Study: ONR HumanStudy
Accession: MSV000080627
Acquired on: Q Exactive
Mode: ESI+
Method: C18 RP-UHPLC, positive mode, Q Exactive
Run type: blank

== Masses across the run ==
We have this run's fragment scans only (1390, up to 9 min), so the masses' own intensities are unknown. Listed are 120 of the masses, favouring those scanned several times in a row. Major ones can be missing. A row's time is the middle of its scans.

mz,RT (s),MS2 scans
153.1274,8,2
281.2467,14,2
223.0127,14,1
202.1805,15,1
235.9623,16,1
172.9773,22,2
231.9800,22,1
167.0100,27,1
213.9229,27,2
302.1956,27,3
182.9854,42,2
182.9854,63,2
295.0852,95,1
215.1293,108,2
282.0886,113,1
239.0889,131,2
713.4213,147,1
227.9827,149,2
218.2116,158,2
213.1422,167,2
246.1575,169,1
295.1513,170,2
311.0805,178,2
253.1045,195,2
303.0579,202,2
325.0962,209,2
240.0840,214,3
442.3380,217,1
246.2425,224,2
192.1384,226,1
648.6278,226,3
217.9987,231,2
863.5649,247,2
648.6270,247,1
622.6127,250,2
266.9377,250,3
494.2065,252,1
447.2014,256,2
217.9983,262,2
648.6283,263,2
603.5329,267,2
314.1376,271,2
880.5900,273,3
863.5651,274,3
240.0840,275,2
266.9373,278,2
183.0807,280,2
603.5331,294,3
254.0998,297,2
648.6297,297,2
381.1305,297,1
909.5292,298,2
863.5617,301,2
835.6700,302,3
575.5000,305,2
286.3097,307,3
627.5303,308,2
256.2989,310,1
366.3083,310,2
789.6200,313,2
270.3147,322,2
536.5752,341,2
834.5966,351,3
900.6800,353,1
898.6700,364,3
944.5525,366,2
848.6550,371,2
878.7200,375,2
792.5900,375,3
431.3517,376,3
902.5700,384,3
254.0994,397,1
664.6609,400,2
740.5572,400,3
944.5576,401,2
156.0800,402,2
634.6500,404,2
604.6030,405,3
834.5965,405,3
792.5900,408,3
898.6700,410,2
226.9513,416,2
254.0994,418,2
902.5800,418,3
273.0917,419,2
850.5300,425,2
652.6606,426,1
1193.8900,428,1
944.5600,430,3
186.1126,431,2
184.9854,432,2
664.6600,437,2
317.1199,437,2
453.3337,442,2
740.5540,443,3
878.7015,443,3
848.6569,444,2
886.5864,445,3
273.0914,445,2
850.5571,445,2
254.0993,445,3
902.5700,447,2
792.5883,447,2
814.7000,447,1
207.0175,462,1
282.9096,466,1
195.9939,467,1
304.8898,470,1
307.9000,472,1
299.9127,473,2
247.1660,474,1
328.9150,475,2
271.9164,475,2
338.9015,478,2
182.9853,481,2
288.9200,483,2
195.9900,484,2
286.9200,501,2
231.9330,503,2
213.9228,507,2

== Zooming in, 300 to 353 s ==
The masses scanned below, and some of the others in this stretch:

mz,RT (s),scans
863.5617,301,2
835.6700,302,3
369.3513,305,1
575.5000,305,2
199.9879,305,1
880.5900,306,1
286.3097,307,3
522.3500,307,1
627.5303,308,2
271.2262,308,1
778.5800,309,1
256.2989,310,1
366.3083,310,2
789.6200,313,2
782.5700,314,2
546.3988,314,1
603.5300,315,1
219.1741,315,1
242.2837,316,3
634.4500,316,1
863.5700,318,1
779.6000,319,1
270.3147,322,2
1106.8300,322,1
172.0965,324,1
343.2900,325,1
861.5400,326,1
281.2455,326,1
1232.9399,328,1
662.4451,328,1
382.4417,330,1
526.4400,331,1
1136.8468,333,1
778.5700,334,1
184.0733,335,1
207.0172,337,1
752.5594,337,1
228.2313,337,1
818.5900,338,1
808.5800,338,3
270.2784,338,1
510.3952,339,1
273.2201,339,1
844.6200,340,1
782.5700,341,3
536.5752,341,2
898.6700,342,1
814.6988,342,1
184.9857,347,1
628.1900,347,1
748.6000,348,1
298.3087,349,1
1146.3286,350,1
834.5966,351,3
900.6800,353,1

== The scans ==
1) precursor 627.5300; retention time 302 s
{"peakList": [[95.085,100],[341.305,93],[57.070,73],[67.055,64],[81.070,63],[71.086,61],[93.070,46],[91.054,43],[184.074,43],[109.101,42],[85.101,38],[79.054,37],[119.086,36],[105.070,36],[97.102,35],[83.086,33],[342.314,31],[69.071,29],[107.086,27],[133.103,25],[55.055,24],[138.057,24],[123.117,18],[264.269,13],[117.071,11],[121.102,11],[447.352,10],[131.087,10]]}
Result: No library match. Formula candidates: C36H71N2O6+ 0.52. Assuming C36H71N2O6+: fragments: 341.305 C21H41O3+, 95.085 C7H11+, 81.070 C6H9+, 71.086 C5H11+, 67.055 C5H7+, 57.070 C4H9+.

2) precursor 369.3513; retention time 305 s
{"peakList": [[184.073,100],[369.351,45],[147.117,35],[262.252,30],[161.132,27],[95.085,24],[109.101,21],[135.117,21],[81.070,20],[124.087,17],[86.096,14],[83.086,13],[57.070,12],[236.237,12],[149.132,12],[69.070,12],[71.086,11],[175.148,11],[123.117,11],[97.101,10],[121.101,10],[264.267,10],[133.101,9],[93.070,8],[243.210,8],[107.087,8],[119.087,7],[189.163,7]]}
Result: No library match. Formula: undetermined. By mass alone: 161.132 C12H17+, 147.117 C11H15+, 135.117 C10H15+, 109.101 C8H13+, 95.085 C7H11+.

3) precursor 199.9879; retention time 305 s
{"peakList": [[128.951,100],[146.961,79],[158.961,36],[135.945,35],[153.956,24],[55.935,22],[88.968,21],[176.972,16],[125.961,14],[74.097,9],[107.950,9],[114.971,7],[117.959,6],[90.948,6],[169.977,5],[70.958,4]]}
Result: Likely inorganic or metal-containing ion. Confidence 0.80.

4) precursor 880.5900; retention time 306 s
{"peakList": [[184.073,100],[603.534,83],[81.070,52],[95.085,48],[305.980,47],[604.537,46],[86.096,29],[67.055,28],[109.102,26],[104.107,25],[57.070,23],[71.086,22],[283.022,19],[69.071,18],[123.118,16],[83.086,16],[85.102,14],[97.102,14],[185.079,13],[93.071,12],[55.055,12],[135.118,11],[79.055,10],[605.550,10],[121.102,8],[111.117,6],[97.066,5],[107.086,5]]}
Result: Fragment formulas: 603.534 C39H71O4+, 184.073 C5H15NO4P+, 95.085 C7H11+, 81.070 C6H9+. Composition C45H87NO13P+; not identified further. Confidence 0.98. Likely class: Glycerophospholipids.

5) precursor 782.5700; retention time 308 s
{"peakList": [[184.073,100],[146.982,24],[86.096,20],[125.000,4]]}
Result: Composition C42H82NNaO8P+; not identified further. Confidence 0.95. Likely class: Glycerophospholipids.

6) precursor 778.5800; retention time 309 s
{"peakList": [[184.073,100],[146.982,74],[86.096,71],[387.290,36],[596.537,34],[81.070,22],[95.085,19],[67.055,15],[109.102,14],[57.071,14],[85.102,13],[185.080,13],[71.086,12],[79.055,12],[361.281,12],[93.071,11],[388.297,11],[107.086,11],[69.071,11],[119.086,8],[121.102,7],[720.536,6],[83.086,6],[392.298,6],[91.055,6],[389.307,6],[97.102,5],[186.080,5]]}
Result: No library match. Formula: undetermined. By mass alone: 95.085 C7H11+, 86.096 C5H12N+, 81.070 C6H9+, 67.055 C5H7+, 57.071 C4H9+.

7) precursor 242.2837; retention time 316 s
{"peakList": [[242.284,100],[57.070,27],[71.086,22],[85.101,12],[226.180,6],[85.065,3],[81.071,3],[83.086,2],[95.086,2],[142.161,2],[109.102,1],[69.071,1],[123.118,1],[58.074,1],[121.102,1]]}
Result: Composition C16H36N+; not identified further. Confidence 1.00. Likely class: Organonitrogen compounds.

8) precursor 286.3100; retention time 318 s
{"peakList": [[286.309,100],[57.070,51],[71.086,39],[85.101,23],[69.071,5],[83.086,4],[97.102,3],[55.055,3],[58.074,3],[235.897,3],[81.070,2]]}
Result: Composition C18H40NO+; not identified further. Confidence 1.00.

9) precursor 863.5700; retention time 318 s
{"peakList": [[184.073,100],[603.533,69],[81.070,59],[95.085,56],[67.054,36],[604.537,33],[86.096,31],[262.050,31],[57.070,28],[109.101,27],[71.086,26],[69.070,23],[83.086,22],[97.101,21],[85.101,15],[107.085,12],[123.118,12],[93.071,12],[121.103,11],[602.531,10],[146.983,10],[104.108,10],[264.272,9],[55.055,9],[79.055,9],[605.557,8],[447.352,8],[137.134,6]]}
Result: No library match. Formula: undetermined. By mass alone: 95.085 C7H11+, 86.096 C5H12N+, 81.070 C6H9+, 67.054 C5H7+, 57.070 C4H9+.

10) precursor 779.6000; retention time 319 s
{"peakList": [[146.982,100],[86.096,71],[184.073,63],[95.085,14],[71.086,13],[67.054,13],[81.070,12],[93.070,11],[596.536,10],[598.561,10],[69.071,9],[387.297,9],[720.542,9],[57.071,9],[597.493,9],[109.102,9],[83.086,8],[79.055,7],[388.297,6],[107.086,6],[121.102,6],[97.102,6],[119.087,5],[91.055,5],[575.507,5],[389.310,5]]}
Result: Peaks explained: 184.073 C5H15NO4P+, 95.085 C7H11+, 86.096 C5H12N+, 71.086 C5H11+. Tentative composition C45H84N2O6P+. Confidence 0.59.

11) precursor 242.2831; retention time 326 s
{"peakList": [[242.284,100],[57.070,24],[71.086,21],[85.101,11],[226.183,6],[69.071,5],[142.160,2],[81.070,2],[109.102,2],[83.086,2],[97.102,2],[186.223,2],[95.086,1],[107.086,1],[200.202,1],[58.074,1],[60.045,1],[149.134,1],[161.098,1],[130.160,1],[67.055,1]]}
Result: Composition C16H36N+; not identified further. Confidence 1.00. Likely class: Organonitrogen compounds.

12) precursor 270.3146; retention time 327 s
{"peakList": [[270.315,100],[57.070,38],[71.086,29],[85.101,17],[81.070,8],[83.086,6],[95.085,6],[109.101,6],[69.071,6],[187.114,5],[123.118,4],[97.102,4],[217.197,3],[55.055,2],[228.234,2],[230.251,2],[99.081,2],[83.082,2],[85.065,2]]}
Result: Peaks explained: 85.101 C6H13+, 83.086 C6H11+, 71.086 C5H11+, 57.070 C4H9+. Composition C18H40N+; not identified further. Confidence 1.00. Likely class: Organonitrogen compounds.

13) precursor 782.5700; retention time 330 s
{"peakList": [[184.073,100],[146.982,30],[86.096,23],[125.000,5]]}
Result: Composition C42H82NNaO8P+; not identified further. Confidence 0.95. Likely class: Glycerophospholipids.

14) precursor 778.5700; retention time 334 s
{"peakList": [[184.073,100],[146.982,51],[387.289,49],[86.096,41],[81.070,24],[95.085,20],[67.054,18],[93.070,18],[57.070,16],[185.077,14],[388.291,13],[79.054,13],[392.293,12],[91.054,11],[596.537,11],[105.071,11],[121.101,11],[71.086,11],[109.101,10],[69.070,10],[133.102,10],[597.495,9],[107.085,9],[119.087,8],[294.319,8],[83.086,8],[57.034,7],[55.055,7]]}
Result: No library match. Formula: undetermined. By mass alone: 95.085 C7H11+, 93.070 C7H9+, 86.096 C5H12N+, 81.070 C6H9+, 67.054 C5H7+.

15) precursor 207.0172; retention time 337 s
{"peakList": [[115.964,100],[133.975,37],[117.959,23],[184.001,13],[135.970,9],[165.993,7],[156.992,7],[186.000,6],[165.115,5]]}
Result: Likely inorganic or metal-containing ion. Confidence 0.80.

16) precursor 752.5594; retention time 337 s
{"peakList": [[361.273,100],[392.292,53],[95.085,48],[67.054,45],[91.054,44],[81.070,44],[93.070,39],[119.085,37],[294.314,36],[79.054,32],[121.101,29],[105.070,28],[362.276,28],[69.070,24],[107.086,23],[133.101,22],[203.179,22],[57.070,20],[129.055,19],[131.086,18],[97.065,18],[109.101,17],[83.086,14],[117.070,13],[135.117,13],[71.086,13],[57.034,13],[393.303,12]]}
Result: Tentative composition C43H79NO7P+. Confidence 0.89. Likely class: Glycerophospholipids. This scan alone may not settle the call.

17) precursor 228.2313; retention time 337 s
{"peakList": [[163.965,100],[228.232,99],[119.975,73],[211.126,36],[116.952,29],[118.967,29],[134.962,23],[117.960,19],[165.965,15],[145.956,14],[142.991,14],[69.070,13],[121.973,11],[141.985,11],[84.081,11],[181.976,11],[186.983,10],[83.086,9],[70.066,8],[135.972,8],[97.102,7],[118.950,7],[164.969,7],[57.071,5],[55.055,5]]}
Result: Likely inorganic or metal-containing ion. Confidence 0.80.

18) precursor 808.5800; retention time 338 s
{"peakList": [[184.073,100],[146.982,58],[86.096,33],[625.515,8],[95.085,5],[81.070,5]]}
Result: Tentative composition C44H84NNaO8P+. Confidence 0.52.

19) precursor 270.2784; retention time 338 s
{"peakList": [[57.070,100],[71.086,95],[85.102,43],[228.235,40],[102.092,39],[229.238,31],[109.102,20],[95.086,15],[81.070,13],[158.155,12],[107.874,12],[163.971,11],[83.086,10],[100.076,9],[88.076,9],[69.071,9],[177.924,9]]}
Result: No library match. Formula candidates: C17H36NO+ 0.83. The first would be C17H35NO as [M+H]+. By mass alone: 158.155 C9H20NO+, 102.092 C5H12NO+, 85.102 C6H13+, 71.086 C5H11+, 57.070 C4H9+.

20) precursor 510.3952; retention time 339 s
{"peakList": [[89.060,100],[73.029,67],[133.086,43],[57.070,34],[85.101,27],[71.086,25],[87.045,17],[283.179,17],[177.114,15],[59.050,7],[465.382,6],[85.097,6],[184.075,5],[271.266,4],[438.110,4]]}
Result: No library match. Formula: undetermined. By mass alone: 89.060 C4H9O2+, 85.101 C6H13+, 73.029 C3H5O2+, 71.086 C5H11+, 57.070 C4H9+. Commonly read as 89.060 (polyethylene glycol unit), though other structures fit.

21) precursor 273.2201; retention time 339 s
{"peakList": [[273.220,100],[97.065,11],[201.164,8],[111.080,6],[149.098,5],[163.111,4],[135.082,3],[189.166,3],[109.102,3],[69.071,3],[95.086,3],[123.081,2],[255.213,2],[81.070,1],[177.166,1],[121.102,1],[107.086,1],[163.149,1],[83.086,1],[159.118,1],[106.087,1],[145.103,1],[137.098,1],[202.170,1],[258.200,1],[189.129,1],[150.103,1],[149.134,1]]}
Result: Assigned product ions: 201.164 C15H21+, 97.065 C6H9O+. Likely formula C19H28O ([M+H]+, ion C19H29O+). Confidence 0.88.

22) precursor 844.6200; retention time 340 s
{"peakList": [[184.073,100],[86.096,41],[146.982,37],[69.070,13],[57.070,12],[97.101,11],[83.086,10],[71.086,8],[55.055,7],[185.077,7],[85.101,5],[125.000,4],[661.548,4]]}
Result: Composition C48H88NNaO7P+; not identified further. Confidence 0.92. Likely class: Glycerophospholipids. This ion alone may not settle the call.

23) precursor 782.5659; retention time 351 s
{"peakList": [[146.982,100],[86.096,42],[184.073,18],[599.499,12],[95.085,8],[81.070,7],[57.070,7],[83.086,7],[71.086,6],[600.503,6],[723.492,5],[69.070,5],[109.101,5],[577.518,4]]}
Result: Tentative composition C42H82NNaO8P+. Confidence 0.64. Likely class: Glycerophospholipids.

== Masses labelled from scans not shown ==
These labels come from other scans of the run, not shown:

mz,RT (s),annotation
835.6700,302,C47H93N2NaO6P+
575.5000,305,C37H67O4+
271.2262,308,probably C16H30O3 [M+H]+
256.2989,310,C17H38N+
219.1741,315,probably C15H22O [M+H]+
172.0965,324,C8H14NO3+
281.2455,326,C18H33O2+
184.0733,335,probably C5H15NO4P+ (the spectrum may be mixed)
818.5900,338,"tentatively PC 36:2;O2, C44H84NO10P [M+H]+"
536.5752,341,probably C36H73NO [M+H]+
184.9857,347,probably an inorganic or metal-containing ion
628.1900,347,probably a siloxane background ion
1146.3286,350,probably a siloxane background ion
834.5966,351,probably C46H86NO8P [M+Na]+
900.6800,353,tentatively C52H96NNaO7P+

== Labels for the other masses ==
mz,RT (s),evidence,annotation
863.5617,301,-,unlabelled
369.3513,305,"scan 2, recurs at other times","unlabelled (perhaps background, or a peak's tail)"
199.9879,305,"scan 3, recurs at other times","probably an inorganic or metal-containing ion (perhaps background, or a peak's tail)"
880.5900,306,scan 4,C45H87NO13P+
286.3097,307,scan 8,C18H40NO+
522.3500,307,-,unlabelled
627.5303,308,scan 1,unlabelled
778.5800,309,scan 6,unlabelled
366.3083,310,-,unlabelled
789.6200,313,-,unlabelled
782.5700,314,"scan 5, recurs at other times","C42H82NNaO8P+ (perhaps background, or a peak's tail)"
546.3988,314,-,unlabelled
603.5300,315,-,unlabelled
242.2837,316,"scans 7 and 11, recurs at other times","C16H36N+ (perhaps background, or a peak's tail)"
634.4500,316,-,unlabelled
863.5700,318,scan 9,unlabelled
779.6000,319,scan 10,tentatively C45H84N2O6P+
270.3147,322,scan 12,C18H40N+
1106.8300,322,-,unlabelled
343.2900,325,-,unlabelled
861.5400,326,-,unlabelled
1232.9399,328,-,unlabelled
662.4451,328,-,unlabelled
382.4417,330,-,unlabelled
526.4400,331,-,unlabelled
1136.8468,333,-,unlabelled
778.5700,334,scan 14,unlabelled
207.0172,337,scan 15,probably an inorganic or metal-containing ion
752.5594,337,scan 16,tentatively C43H79NO7P+
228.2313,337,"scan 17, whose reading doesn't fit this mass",unlabelled
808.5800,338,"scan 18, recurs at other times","tentatively C44H84NNaO8P+ (perhaps background, or a peak's tail)"
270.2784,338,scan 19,unlabelled
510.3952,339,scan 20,unlabelled
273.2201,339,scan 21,probably C19H28O [M+H]+
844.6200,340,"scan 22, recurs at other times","probably C48H88NNaO7P+ (perhaps background, or a peak's tail)"
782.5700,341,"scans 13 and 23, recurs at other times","C42H82NNaO8P+ (perhaps background, or a peak's tail)"
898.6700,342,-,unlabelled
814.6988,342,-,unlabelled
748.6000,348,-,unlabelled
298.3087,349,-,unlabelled